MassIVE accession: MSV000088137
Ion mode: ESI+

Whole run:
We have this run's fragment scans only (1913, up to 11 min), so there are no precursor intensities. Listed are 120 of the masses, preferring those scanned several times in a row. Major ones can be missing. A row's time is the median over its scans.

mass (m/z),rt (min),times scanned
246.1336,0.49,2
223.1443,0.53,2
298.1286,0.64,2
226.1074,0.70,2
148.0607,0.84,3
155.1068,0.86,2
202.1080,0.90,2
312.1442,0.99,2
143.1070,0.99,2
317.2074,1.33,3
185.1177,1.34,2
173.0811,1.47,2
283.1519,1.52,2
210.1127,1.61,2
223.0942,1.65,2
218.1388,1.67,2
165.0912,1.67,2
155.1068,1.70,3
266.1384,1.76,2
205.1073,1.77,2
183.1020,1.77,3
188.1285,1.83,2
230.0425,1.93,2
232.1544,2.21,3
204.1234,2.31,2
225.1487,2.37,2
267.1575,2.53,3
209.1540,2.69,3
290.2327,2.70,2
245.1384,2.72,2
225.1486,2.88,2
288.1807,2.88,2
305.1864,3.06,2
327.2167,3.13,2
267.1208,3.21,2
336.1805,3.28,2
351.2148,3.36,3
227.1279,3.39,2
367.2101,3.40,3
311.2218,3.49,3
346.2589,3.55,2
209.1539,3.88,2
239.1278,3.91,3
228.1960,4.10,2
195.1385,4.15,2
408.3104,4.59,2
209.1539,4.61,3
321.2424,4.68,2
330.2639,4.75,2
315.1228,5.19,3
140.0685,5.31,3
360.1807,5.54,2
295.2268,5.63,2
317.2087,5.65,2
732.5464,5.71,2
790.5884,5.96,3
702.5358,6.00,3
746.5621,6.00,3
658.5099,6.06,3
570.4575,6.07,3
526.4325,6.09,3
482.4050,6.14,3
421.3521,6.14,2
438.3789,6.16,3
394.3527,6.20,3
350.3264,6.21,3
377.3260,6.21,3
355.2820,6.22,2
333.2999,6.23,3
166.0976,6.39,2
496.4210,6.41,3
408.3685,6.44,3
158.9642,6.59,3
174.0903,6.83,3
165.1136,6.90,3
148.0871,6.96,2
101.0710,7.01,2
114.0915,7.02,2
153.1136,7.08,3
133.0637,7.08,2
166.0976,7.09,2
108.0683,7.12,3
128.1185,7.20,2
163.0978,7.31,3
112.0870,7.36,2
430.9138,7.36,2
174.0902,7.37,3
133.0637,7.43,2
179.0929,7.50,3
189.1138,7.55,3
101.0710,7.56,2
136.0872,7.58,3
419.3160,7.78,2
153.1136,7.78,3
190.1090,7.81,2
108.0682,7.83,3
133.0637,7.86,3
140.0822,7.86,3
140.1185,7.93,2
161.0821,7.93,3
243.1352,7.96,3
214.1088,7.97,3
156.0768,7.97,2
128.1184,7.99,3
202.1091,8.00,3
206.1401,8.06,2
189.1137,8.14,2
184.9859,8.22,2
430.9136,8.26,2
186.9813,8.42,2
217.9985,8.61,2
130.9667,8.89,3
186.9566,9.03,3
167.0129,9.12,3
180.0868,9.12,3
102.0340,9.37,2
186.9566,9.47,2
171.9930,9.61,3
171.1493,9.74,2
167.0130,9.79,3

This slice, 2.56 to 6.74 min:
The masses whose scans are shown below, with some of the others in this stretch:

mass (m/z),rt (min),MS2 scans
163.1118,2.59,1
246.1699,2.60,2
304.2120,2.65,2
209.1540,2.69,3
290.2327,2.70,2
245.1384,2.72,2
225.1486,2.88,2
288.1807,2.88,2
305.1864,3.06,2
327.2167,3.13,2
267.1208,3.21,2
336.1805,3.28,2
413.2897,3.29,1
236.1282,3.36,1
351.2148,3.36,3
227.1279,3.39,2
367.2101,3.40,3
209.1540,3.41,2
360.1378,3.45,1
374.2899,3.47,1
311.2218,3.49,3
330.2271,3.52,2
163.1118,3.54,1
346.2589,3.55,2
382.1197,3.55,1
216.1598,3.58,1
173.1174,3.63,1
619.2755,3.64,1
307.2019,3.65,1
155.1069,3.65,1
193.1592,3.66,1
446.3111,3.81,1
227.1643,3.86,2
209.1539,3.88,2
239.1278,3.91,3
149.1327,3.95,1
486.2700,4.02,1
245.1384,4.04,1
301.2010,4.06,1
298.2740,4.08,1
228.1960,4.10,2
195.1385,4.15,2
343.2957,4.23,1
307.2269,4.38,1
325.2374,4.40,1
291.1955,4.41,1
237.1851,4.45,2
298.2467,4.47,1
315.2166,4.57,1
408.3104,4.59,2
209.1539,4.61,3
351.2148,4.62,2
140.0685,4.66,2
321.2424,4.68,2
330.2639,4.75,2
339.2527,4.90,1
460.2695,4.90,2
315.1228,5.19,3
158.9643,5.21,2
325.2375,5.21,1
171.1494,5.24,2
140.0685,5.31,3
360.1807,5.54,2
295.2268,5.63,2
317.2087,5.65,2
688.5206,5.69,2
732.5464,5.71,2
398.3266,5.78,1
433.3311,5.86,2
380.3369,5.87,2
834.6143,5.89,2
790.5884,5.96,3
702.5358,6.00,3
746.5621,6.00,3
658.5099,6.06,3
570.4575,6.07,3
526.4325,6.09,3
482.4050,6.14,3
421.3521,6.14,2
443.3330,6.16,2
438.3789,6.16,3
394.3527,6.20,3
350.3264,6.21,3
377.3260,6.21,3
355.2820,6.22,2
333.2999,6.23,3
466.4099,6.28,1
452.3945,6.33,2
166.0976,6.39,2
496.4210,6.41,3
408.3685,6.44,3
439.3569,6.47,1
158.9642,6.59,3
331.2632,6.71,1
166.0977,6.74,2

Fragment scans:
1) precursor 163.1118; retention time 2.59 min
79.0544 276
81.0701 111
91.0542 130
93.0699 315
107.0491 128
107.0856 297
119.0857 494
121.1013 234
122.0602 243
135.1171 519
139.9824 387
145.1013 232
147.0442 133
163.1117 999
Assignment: Composition C11H15O+; not identified further.
Annotated peaks:
m/z 79.0544 C6H7+ loss of C5H8O
m/z 81.0701 C6H9+ loss of C5H6O
m/z 91.0542 C7H7+ loss of C4H8O
m/z 93.0699 C7H9+ loss of C4H6O
m/z 107.0491 C7H7O+ loss of C4H8
m/z 107.0856 C8H11+ loss of C3H4O
m/z 119.0857 C9H11+ loss of C2H4O
m/z 121.1013 C9H13+ loss of C2H2O
m/z 135.1171 C10H15+ loss of CO
m/z 145.1013 C11H13+ loss of H2O
m/z 163.1117 C11H15O+ (precursor)

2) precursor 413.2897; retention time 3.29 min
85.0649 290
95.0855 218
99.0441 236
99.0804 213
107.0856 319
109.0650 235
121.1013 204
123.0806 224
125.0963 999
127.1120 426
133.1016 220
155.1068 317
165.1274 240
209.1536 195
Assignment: Tentative composition C23H41O6+.
Annotated peaks:
m/z 85.0649 C5H9O+
m/z 95.0855 C7H11+
m/z 99.0441 C5H7O2+
m/z 99.0804 C6H11O+
m/z 107.0856 C8H11+
m/z 109.0650 C7H9O+
m/z 121.1013 C9H13+
m/z 123.0806 C8H11O+
m/z 125.0963 C8H13O+
m/z 127.1120 C8H15O+
m/z 133.1016 C10H13+
m/z 155.1068 C9H15O2+
m/z 165.1274 C11H17O+
m/z 209.1536 C13H21O2+

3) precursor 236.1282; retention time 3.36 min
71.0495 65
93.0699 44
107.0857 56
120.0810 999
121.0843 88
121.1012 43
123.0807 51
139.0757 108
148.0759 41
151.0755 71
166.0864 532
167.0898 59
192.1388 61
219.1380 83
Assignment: Level 2: Phe-C4:0 | C13H17NO3 | [M+H]+ | CCCC(=O)NC(Cc1ccccc1)C(=O)O.
Annotated peaks:
m/z 71.0495 C4H7O+ (*C(=O)CCC)
m/z 93.0699 C7H9+ (*Cc1ccccc1)
m/z 107.0857 C8H11+
m/z 120.0810 C8H10N+ phenylalanine immonium
m/z 121.1012 C9H13+
m/z 123.0807 C8H11O+
m/z 139.0757 C8H11O2+ loss of C5H7NO
m/z 166.0864 C9H12NO2+ (*NC(Cc1ccccc1)C(=O)O)

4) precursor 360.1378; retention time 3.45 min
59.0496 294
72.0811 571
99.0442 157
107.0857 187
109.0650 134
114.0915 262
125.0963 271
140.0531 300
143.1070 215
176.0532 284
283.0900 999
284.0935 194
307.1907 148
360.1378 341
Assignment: Tentative composition C18H22N3O3S+.
Annotated peaks:
m/z 59.0496 C3H7O+
m/z 72.0811 C4H10N+
m/z 99.0442 C5H7O2+
m/z 107.0857 C8H11+
m/z 109.0650 C7H9O+
m/z 114.0915 C6H12NO+
m/z 125.0963 C8H13O+
m/z 140.0531 C7H10NS+
m/z 143.1070 C8H15O2+
m/z 176.0532 C10H10NS+
m/z 283.0900 C16H15N2OS+ loss of C2H7NO2
m/z 360.1378 C18H22N3O3S+ (precursor)

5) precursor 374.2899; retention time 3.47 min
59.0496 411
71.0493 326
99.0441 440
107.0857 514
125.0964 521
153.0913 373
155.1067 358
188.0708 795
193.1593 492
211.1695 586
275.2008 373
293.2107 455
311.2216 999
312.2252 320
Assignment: Composition C20H40NO5+; not identified further.
Annotated peaks:
m/z 59.0496 C3H7O+
m/z 71.0493 C4H7O+
m/z 99.0441 C5H7O2+
m/z 107.0857 C8H11+
m/z 125.0964 C8H13O+
m/z 153.0913 C9H13O2+
m/z 155.1067 C9H15O2+
m/z 193.1593 C13H21O+
m/z 211.1695 C13H23O2+
m/z 275.2008 C18H27O2+
m/z 293.2107 C18H29O3+
m/z 311.2216 C18H31O4+

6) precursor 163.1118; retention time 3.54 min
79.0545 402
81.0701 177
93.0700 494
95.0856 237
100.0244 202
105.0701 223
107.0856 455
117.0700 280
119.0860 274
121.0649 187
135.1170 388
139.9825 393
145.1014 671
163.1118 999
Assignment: Composition C11H15O+; not identified further.
Annotated peaks:
m/z 79.0545 C6H7+ loss of C5H8O
m/z 81.0701 C6H9+ loss of C5H6O
m/z 93.0700 C7H9+ loss of C4H6O
m/z 95.0856 C7H11+ loss of C4H4O
m/z 105.0701 C8H9+ loss of C3H6O
m/z 107.0856 C8H11+ loss of C3H4O
m/z 117.0700 C9H9+ loss of C2H6O
m/z 119.0860 C9H11+ loss of C2H4O
m/z 121.0649 C8H9O+ loss of C3H6
m/z 135.1170 C10H15+ loss of CO
m/z 145.1014 C11H13+ loss of H2O
m/z 163.1118 C11H15O+ (precursor)

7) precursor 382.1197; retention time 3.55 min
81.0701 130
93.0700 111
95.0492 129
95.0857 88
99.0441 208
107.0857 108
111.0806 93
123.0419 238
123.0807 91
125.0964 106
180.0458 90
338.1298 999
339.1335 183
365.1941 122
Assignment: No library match. Formula candidates: C18H21N3NaO3S+, score 0.09. Neutral losses: CO2 to 338.1298. Small ions: 125.0964 C8H13O+, 123.0807 C8H11O+, 111.0806 C7H11O+, 107.0857 C8H11+, 99.0441 C5H7O2+, 95.0857 C7H11+, 95.0492 C6H7O+, 93.0700 C7H9+, 81.0701 C6H9+.

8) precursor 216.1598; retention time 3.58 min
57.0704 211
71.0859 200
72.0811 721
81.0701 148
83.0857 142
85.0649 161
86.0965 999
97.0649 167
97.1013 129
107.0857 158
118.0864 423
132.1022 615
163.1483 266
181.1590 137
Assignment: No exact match. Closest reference: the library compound, CCCCCCCCC(=O)NC(CCC)C(=O)O ([M+H]+ 258.2064), shifted by -42.0470 (-C3H6). Formula C11H21NO3, [M+H]+. The scaffold is a hypothesis.
Annotated peaks:
m/z 57.0704 C4H9+
m/z 71.0859 C5H11+
m/z 72.0811 C4H10N+
m/z 81.0701 C6H9+
m/z 83.0857 C6H11+
m/z 85.0649 C5H9O+
m/z 86.0965 C5H12N+
m/z 97.0649 C6H9O+
m/z 97.1013 C7H13+
m/z 107.0857 C8H11+
m/z 118.0864 C5H12NO2+ loss of C6H10O
m/z 132.1022 C6H14NO2+ loss of C5H8O

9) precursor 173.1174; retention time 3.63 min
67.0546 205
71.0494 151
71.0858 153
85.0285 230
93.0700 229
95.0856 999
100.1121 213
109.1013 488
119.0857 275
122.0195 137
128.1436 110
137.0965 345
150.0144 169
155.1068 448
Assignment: C9H17O3+; most likely C9H16O3 as [M+H]+. No structure assigned.
Annotated peaks:
m/z 67.0546 C5H7+
m/z 71.0494 C4H7O+
m/z 71.0858 C5H11+
m/z 85.0285 C4H5O2+ loss of C5H12O
m/z 93.0700 C7H9+
m/z 95.0856 C7H11+ loss of C2H6O3
m/z 109.1013 C8H13+ loss of CH2O2 + H2O
m/z 119.0857 C9H11+ loss of 3 H2O
m/z 137.0965 C9H13O+ loss of 2 H2O
m/z 155.1068 C9H15O2+ loss of H2O

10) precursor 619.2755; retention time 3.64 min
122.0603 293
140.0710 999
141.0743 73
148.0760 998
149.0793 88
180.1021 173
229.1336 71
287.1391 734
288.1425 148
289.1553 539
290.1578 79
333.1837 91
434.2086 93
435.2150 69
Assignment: C33H39N4O8+; most likely C33H38N4O8 as [M+H]+. No structure assigned. Likely class: Tetrapyrroles and derivatives.
Candidates for C33H38N4O8 [M+H]+, with the chance of each:
C=CC1=C(C)C(Cc2[nH]c(C3c4[nH]c(CC5NC(=O)C(C)=C5CCO)c(C)c4C(=O)C3C(=O)O)c(CCC(=O)O)c2C)NC1=O (in silico), p=0.19
none of these, p=0.81
Annotated peaks:
m/z 122.0603 C7H8NO+
m/z 140.0710 C7H10NO2+
m/z 148.0760 C9H10NO+
m/z 180.1021 C10H14NO2+
m/z 229.1336 C14H17N2O+
m/z 287.1391 C16H19N2O3+
m/z 289.1553 C16H21N2O3+
m/z 434.2086 C25H28N3O4+

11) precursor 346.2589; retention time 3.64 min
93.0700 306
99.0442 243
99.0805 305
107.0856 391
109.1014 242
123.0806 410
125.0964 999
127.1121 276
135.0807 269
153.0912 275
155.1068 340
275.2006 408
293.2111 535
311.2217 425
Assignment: Composition C18H36NO5+; not identified further.
Annotated peaks:
m/z 93.0700 C7H9+
m/z 99.0442 C5H7O2+
m/z 99.0805 C6H11O+
m/z 107.0856 C8H11+
m/z 109.1014 C8H13+
m/z 123.0806 C8H11O+
m/z 125.0964 C8H13O+
m/z 127.1121 C8H15O+
m/z 135.0807 C9H11O+
m/z 153.0912 C9H13O2+
m/z 155.1068 C9H15O2+
m/z 275.2006 C18H27O2+
m/z 293.2111 C18H29O3+ loss of 2 H2O + NH3
m/z 311.2217 C18H31O4+ loss of H2O + NH3

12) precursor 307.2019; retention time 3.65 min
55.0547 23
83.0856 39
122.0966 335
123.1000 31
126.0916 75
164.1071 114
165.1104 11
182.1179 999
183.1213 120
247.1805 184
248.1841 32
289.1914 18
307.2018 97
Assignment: Tentative composition C17H27N2O3+.
Annotated peaks:
m/z 122.0966 C8H12N+
m/z 126.0916 C7H12NO+
m/z 164.1071 C10H14NO+
m/z 182.1179 C10H16NO2+
m/z 247.1805 C15H23N2O+ loss of C2H4O2
m/z 307.2018 C17H27N2O3+ (precursor)

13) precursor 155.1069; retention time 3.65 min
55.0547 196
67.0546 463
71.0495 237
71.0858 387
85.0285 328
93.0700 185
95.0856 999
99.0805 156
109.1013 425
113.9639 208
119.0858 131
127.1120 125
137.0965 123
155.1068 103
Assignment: Elutes with scan 9, and together they fit one molecule, C9H16O3, as [M+H]+ there and [M+H-H2O]+ here. The ion is then C9H15O2+.
Annotated peaks:
m/z 55.0547 C4H7+
m/z 67.0546 C5H7+ loss of C4H8O2
m/z 71.0495 C4H7O+ loss of C5H8O
m/z 71.0858 C5H11+ loss of C4H4O2
m/z 85.0285 C4H5O2+ loss of C5H10
m/z 93.0700 C7H9+ loss of C2H6O2
m/z 95.0856 C7H11+ loss of C2H4O2
m/z 99.0805 C6H11O+ loss of C3H4O
m/z 109.1013 C8H13+ loss of CH2O2
m/z 119.0858 C9H11+ loss of 2 H2O
m/z 127.1120 C8H15O+ loss of CO
m/z 137.0965 C9H13O+ loss of H2O
m/z 155.1068 C9H15O2+ (precursor)

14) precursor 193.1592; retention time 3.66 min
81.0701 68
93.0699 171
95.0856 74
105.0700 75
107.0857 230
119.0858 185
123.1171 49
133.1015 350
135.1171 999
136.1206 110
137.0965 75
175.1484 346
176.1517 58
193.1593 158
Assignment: C13H21O+; most likely C13H20O as [M+H]+. No structure assigned.
Candidates for C13H20O [M+H]+, with the chance of each:
Ionone, CC(=O)C=CC1C(C)=CCCC1(C)C, p=0.10
1-(3-methyl-6-prop-1-en-2-ylcyclohex-2-en-1-yl)propan-2-one, C=C(C)C1CCC(C)=CC1CC(C)=O, p=0.05
pseudoionone, CC(=O)C=CC=C(C)CCC=C(C)C, p=0.04
none of these, p=0.81
Annotated peaks:
m/z 81.0701 C6H9+
m/z 93.0699 C7H9+
m/z 95.0856 C7H11+ loss of C6H10O
m/z 105.0700 C8H9+ loss of C5H12O
m/z 107.0857 C8H11+ loss of C5H10O
m/z 119.0858 C9H11+ loss of C4H10O
m/z 123.1171 C9H15+ loss of C4H6O
m/z 133.1015 C10H13+ loss of C3H8O
m/z 135.1171 C10H15+ loss of C3H6O
m/z 137.0965 C9H13O+ loss of C4H8
m/z 175.1484 C13H19+ loss of H2O
m/z 193.1593 C13H21O+ (precursor)

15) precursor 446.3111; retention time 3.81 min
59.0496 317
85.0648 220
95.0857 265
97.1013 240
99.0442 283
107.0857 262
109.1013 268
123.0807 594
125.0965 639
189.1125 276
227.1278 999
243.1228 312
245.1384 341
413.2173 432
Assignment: C23H44NO7+; most likely C23H40O7 as [M+NH4]+. No structure assigned.
Annotated peaks:
m/z 59.0496 C3H7O+
m/z 85.0648 C5H9O+
m/z 95.0857 C7H11+
m/z 97.1013 C7H13+
m/z 99.0442 C5H7O2+
m/z 107.0857 C8H11+
m/z 109.1013 C8H13+
m/z 123.0807 C8H11O+
m/z 125.0965 C8H13O+
m/z 189.1125 C9H17O4+
m/z 227.1278 C12H19O4+
m/z 243.1228 C12H19O5+
m/z 245.1384 C12H21O5+

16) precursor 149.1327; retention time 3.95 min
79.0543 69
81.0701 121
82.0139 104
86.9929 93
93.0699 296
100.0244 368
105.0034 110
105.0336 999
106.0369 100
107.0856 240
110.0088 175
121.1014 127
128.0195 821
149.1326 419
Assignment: Composition C11H17+; not identified further. Some main peaks are unassigned, so the spectrum may be mixed.

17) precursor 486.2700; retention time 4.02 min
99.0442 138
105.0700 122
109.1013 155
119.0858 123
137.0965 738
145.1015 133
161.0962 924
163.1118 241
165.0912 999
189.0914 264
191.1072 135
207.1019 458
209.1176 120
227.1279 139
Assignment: C24H40NO9+; most likely C24H36O9 as [M+NH4]+. No structure assigned.
Annotated peaks:
m/z 99.0442 C5H7O2+
m/z 105.0700 C8H9+
m/z 109.1013 C8H13+
m/z 119.0858 C9H11+
m/z 137.0965 C9H13O+
m/z 145.1015 C11H13+
m/z 161.0962 C11H13O+
m/z 163.1118 C11H15O+
m/z 165.0912 C10H13O2+
m/z 189.0914 C12H13O2+
m/z 191.1072 C12H15O2+
m/z 207.1019 C12H15O3+
m/z 209.1176 C12H17O3+
m/z 227.1279 C12H19O4+

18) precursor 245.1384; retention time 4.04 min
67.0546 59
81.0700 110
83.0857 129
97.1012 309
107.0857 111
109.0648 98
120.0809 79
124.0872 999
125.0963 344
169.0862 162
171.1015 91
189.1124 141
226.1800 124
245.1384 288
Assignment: Composition C12H21O5+; not identified further. Another ion of the same compound would help confirm this.
Annotated peaks:
m/z 67.0546 C5H7+
m/z 81.0700 C6H9+
m/z 83.0857 C6H11+
m/z 97.1012 C7H13+
m/z 107.0857 C8H11+
m/z 109.0648 C7H9O+
m/z 125.0963 C8H13O+
m/z 169.0862 C9H13O3+ loss of C3H8O2
m/z 171.1015 C9H15O3+ loss of C3H6O2
m/z 189.1124 C9H17O4+ loss of C3H4O
m/z 245.1384 C12H21O5+ (precursor)

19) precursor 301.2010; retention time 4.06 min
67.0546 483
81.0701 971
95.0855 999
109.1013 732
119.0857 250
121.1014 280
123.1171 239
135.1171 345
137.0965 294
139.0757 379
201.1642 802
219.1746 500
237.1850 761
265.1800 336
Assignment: C16H29O5+; most likely C16H28O5 as [M+H]+. No structure assigned.
Candidates for C16H28O5 [M+H]+, with the chance of each:
O=C(O)CCCCCCCC(=O)CCCCCCC(=O)O (in silico), p=0.11
none of these, p=0.89
Annotated peaks:
m/z 67.0546 C5H7+
m/z 81.0701 C6H9+
m/z 95.0855 C7H11+
m/z 109.1013 C8H13+
m/z 119.0857 C9H11+
m/z 121.1014 C9H13+
m/z 123.1171 C9H15+
m/z 135.1171 C10H15+
m/z 137.0965 C9H13O+
m/z 139.0757 C8H11O2+
m/z 201.1642 C15H21+
m/z 219.1746 C15H23O+
m/z 237.1850 C15H25O2+ loss of CH2O2 + H2O
m/z 265.1800 C16H25O3+ loss of 2 H2O

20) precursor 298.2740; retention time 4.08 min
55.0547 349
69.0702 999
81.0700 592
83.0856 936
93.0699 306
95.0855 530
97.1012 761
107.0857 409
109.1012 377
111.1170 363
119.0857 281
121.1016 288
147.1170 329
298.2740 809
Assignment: Composition C18H36NO2+; not identified further.
Annotated peaks:
m/z 55.0547 C4H7+
m/z 69.0702 C5H9+
m/z 81.0700 C6H9+
m/z 83.0856 C6H11+
m/z 93.0699 C7H9+
m/z 95.0855 C7H11+
m/z 97.1012 C7H13+
m/z 107.0857 C8H11+
m/z 109.1012 C8H13+
m/z 111.1170 C8H15+
m/z 119.0857 C9H11+
m/z 121.1016 C9H13+
m/z 147.1170 C11H15+
m/z 298.2740 C18H36NO2+ (precursor)

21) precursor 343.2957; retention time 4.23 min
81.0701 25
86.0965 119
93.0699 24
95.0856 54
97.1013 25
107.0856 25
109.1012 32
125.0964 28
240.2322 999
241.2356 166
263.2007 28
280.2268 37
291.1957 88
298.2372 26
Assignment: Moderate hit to Lauramidopropyl betaine, CCCCCCCCCCCC(=O)NCCC[N+](C)(C)CC(=O)O; C19H39N2O3 as [M]+. The formula is firmer than the structure. The spectrum does not place double bonds or branches. Belongs to Organic acids and derivatives / Carboxylic acids and derivatives.
Annotated peaks:
m/z 95.0856 C7H11+
m/z 109.1012 C8H13+
m/z 240.2322 C15H30NO+

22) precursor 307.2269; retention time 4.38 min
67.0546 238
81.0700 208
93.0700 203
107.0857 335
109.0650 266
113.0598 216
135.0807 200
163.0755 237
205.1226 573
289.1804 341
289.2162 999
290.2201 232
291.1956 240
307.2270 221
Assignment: Composition C19H31O3+; not identified further.
Annotated peaks:
m/z 67.0546 C5H7+
m/z 81.0700 C6H9+
m/z 93.0700 C7H9+
m/z 107.0857 C8H11+
m/z 109.0650 C7H9O+
m/z 113.0598 C6H9O2+
m/z 135.0807 C9H11O+
m/z 163.0755 C10H11O2+
m/z 205.1226 C13H17O2+
m/z 289.2162 C19H29O2+ loss of H2O
m/z 291.1956 C18H27O3+ loss of CH4
m/z 307.2270 C19H31O3+ (precursor)

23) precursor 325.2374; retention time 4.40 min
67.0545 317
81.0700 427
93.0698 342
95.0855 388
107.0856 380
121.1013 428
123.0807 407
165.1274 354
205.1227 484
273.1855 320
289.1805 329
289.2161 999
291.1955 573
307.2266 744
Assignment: Composition C19H33O4+; not identified further.
Annotated peaks:
m/z 67.0545 C5H7+
m/z 81.0700 C6H9+
m/z 93.0698 C7H9+
m/z 95.0855 C7H11+
m/z 107.0856 C8H11+
m/z 121.1013 C9H13+
m/z 123.0807 C8H11O+
m/z 165.1274 C11H17O+
m/z 273.1855 C18H25O2+
m/z 289.2161 C19H29O2+ loss of 2 H2O
m/z 291.1955 C18H27O3+
m/z 307.2266 C19H31O3+ loss of H2O

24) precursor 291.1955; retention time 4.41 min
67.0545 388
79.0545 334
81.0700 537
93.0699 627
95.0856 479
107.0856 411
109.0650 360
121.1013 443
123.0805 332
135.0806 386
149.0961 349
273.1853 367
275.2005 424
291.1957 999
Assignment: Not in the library, but it fragments like FA 18:4;O offset by -2.0157 = -H2. Ion C18H27O3+, neutral C18H26O3. Treat the relationship as a lead only.
Annotated peaks:
m/z 67.0545 C5H7+
m/z 79.0545 C6H7+
m/z 81.0700 C6H9+
m/z 93.0699 C7H9+
m/z 95.0856 C7H11+
m/z 107.0856 C8H11+
m/z 109.0650 C7H9O+
m/z 121.1013 C9H13+
m/z 123.0805 C8H11O+
m/z 135.0806 C9H11O+
m/z 149.0961 C10H13O+
m/z 273.1853 C18H25O2+ loss of H2O
m/z 291.1957 C18H27O3+ (precursor)

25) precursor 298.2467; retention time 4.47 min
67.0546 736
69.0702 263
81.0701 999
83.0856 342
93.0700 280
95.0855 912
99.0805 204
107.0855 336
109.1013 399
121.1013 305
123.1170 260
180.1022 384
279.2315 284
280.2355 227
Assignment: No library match. No confident formula. Neutral losses: H2O to 280.2355. Small ions: 95.0855 C7H11+, 93.0700 C7H9+, 83.0856 C6H11+, 81.0701 C6H9+, 69.0702 C5H9+, 67.0546 C5H7+.

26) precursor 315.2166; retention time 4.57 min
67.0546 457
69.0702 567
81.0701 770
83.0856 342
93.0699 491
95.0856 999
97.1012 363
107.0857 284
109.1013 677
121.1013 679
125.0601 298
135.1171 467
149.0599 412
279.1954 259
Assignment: Composition C17H31O5+; not identified further.
Annotated peaks:
m/z 67.0546 C5H7+
m/z 69.0702 C5H9+
m/z 81.0701 C6H9+
m/z 83.0856 C6H11+
m/z 93.0699 C7H9+
m/z 95.0856 C7H11+
m/z 97.1012 C7H13+
m/z 107.0857 C8H11+
m/z 109.1013 C8H13+
m/z 121.1013 C9H13+
m/z 125.0601 C7H9O2+
m/z 135.1171 C10H15+
m/z 149.0599 C9H9O2+
m/z 279.1954 C17H27O3+ loss of 2 H2O

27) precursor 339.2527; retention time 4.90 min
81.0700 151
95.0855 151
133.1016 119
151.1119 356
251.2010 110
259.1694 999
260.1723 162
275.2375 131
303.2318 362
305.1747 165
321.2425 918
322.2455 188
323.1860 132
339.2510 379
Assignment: C20H35O4+; most likely C20H34O4 as [M+H]+. No structure assigned.
Annotated peaks:
m/z 81.0700 C6H9+
m/z 95.0855 C7H11+
m/z 133.1016 C10H13+
m/z 151.1119 C10H15O+
m/z 251.2010 C16H27O2+ loss of C4H8O2
m/z 259.1694 C17H23O2+
m/z 275.2375 C19H31O+ loss of CH2O2 + H2O
m/z 303.2318 C20H31O2+ loss of 2 H2O
m/z 321.2425 C20H33O3+ loss of H2O
m/z 339.2510 C20H35O4+ (precursor)

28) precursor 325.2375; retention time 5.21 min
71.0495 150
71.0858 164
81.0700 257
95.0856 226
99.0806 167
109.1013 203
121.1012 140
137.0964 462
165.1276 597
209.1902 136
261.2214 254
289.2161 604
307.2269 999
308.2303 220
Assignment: C19H33O4+; most likely C19H32O4 as [M+H]+. No structure assigned.
Annotated peaks:
m/z 71.0495 C4H7O+
m/z 71.0858 C5H11+
m/z 81.0700 C6H9+
m/z 95.0856 C7H11+
m/z 99.0806 C6H11O+
m/z 109.1013 C8H13+
m/z 121.1012 C9H13+
m/z 137.0964 C9H13O+
m/z 165.1276 C11H17O+
m/z 209.1902 C14H25O+
m/z 261.2214 C18H29O+ loss of CH2O2 + H2O
m/z 289.2161 C19H29O2+ loss of 2 H2O
m/z 307.2269 C19H31O3+ loss of H2O

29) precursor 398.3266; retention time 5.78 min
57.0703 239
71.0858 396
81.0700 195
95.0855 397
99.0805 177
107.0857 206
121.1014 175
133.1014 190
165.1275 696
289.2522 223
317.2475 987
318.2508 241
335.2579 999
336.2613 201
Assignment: C23H44NO4+; most likely C23H40O4 as [M+NH4]+. No structure assigned.
Annotated peaks:
m/z 57.0703 C4H9+
m/z 71.0858 C5H11+
m/z 81.0700 C6H9+
m/z 95.0855 C7H11+
m/z 99.0805 C6H11O+
m/z 107.0857 C8H11+
m/z 121.1014 C9H13+
m/z 133.1014 C10H13+
m/z 165.1275 C11H17O+
m/z 289.2522 C20H33O+
m/z 317.2475 C21H33O2+
m/z 335.2579 C21H35O3+

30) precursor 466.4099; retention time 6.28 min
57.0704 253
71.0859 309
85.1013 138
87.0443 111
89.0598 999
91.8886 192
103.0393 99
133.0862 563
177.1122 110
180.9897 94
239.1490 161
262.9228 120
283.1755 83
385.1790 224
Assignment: C25H56NO6+; most likely C25H52O6 as [M+NH4]+. No structure assigned. Likely class: Organooxygen compounds.
Candidates for C25H52O6 [M+NH4]+, with the chance of each:
CCCCCCCCCCCCCCCOCCOCCOCCOCCOCCO, p=0.50
none of these, p=0.50
Annotated peaks:
m/z 57.0704 C4H9+
m/z 71.0859 C5H11+
m/z 85.1013 C6H13+
m/z 87.0443 C4H7O2+
m/z 103.0393 C4H7O3+
m/z 239.1490 C10H23O6+

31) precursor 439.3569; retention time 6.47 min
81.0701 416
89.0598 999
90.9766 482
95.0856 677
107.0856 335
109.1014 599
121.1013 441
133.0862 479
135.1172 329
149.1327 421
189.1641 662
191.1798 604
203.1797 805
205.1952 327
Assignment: Composition C30H47O2+; not identified further. Likely class: Prenol lipids.
Annotated peaks:
m/z 81.0701 C6H9+
m/z 95.0856 C7H11+
m/z 107.0856 C8H11+
m/z 109.1014 C8H13+
m/z 121.1013 C9H13+
m/z 135.1172 C10H15+
m/z 149.1327 C11H17+
m/z 189.1641 C14H21+
m/z 191.1798 C14H23+
m/z 203.1797 C15H23+
m/z 205.1952 C15H25+

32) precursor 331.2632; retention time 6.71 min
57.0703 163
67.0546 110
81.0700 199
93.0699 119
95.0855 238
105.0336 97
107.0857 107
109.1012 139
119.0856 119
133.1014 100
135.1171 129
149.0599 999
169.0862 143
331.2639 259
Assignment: Composition C22H35O2+; not identified further.
Annotated peaks:
m/z 57.0703 C4H9+
m/z 67.0546 C5H7+
m/z 81.0700 C6H9+
m/z 93.0699 C7H9+
m/z 95.0855 C7H11+
m/z 105.0336 C7H5O+
m/z 107.0857 C8H11+
m/z 109.1012 C8H13+
m/z 119.0856 C9H11+
m/z 133.1014 C10H13+
m/z 135.1171 C10H15+
m/z 149.0599 C9H9O2+
m/z 331.2639 C22H35O2+ (precursor)

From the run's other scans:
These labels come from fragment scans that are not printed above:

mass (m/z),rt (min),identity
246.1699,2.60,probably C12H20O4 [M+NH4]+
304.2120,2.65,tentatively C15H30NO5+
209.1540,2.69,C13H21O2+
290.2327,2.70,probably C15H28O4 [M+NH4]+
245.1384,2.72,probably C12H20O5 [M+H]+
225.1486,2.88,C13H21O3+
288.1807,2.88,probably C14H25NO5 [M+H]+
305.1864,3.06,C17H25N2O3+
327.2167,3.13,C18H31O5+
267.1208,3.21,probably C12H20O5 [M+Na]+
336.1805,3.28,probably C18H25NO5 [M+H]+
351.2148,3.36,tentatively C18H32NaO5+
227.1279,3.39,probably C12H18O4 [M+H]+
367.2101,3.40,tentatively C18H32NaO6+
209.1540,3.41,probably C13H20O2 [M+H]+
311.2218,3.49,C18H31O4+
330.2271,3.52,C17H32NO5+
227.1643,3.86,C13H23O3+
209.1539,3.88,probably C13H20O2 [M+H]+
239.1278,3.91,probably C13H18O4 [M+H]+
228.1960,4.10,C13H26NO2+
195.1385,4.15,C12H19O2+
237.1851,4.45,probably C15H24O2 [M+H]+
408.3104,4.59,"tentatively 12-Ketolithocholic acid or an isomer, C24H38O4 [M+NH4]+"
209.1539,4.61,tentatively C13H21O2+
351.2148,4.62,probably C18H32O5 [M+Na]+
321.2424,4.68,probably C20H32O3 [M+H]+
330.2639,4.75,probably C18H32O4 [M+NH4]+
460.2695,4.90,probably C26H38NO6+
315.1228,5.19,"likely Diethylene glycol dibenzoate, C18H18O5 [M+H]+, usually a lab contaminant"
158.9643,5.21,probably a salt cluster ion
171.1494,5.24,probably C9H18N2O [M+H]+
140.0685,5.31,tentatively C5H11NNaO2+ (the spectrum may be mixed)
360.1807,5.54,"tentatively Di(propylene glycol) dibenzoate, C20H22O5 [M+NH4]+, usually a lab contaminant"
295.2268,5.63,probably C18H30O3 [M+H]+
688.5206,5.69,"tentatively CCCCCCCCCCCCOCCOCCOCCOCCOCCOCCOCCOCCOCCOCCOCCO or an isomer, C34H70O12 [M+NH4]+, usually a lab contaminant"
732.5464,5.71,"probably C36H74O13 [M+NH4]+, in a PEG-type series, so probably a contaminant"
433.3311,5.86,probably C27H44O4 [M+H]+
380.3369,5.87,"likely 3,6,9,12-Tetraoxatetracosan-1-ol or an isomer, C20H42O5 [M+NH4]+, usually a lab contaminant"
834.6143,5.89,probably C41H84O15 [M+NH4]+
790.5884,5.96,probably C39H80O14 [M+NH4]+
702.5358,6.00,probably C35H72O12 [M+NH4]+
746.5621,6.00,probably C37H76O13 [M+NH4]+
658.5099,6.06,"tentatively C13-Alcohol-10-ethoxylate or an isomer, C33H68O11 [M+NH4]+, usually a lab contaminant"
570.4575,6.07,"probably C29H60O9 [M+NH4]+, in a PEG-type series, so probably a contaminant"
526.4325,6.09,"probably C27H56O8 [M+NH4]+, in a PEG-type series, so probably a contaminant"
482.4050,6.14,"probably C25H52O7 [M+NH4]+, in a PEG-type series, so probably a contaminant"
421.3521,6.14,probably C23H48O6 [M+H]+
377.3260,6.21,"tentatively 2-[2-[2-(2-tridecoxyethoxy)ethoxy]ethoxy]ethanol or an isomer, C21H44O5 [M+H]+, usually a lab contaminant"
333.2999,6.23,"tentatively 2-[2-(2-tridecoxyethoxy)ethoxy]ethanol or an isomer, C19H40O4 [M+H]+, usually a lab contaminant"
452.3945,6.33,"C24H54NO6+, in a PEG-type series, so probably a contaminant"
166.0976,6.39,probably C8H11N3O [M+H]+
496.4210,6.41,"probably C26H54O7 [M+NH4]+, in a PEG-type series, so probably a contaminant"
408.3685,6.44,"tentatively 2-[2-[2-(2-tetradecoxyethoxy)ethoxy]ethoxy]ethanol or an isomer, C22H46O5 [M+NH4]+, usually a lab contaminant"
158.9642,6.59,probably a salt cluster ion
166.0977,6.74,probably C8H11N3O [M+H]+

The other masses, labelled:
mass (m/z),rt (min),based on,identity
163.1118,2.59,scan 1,C11H15O+
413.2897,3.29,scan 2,tentatively C23H41O6+
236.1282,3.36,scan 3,"putatively Phe-C4:0, C13H17NO3 [M+H]+"
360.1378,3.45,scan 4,tentatively C18H22N3O3S+
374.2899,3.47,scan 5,C20H40NO5+
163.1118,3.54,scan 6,C11H15O+
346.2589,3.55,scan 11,C18H36NO5+
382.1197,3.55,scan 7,unlabelled
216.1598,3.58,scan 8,probably C11H21NO3 [M+H]+
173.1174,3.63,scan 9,probably C9H16O3 [M+H]+
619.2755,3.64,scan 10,probably C33H38N4O8 [M+H]+
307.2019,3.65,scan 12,tentatively C17H27N2O3+
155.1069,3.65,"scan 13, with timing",probably [M+H-H2O]+ of the molecule that gives 173.1174 (C9H16O3)
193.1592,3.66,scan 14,probably C13H20O [M+H]+
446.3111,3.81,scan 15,probably C23H40O7 [M+NH4]+
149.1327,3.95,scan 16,probably C11H17+ (the spectrum may be mixed)
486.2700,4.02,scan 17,probably C24H36O9 [M+NH4]+
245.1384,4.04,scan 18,probably C12H21O5+
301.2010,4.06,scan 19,probably C16H28O5 [M+H]+
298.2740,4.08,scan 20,C18H36NO2+
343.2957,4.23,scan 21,"tentatively Lauramidopropyl betaine or an isomer, C19H39N2O3 [M]+, usually a lab contaminant"
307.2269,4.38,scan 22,C19H31O3+
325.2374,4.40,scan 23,C19H33O4+
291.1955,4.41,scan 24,C18H27O3+
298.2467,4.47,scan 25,unlabelled
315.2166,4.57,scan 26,C17H31O5+
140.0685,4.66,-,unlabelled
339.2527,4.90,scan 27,probably C20H34O4 [M+H]+
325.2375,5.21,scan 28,probably C19H32O4 [M+H]+
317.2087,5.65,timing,probably [M+Na]+ of the molecule that gives 295.2268 (C18H30O3)
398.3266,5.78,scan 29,probably C23H40O4 [M+NH4]+
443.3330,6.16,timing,probably [M+Na]+ of the molecule that gives 421.3521 (C23H48O6)
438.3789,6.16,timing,probably [M+NH4]+ of the molecule that gives 421.3521 (C23H48O6)
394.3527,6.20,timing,"probably [M+NH4]+ of the molecule that gives 377.3260 (C21H44O5), usually a lab contaminant"
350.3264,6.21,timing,"probably [M+NH4]+ of the molecule that gives 333.2999 (tentatively 2-[2-(2-tridecoxyethoxy)ethoxy]ethanol or an isomer), usually a lab contaminant"
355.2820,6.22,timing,"probably [M+Na]+ of the molecule that gives 333.2999 (tentatively 2-[2-(2-tridecoxyethoxy)ethoxy]ethanol or an isomer), usually a lab contaminant"
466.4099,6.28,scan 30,probably C25H52O6 [M+NH4]+
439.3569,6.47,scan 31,C30H47O2+
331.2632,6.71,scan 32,C22H35O2+

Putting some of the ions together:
- At 3.63 min, 2 masses probably come from one molecule, C9H16O3: 173.1174 [M+H]+ and 155.1069 [M+H-H2O]+.
- At 5.63 min, 2 masses probably come from one molecule, C18H30O3: 295.2268 [M+H]+ and 317.2087 [M+Na]+.
- At 6.14 min, 3 masses probably come from one molecule, C23H48O6: 421.3521 [M+H]+, 443.3330 [M+Na]+ and 438.3789 [M+NH4]+.
- At 6.21 min, 2 masses probably come from one molecule, tentatively 2-[2-[2-(2-tridecoxyethoxy)ethoxy]ethoxy]ethanol or an isomer (C21H44O5), usually a lab contaminant: 377.3260 [M+H]+ and 394.3527 [M+NH4]+.
- At 6.23 min, 3 masses probably come from one molecule, tentatively 2-[2-(2-tridecoxyethoxy)ethoxy]ethanol or an isomer (C19H40O4), usually a lab contaminant: 333.2999 [M+H]+, 355.2820 [M+Na]+ and 350.3264 [M+NH4]+.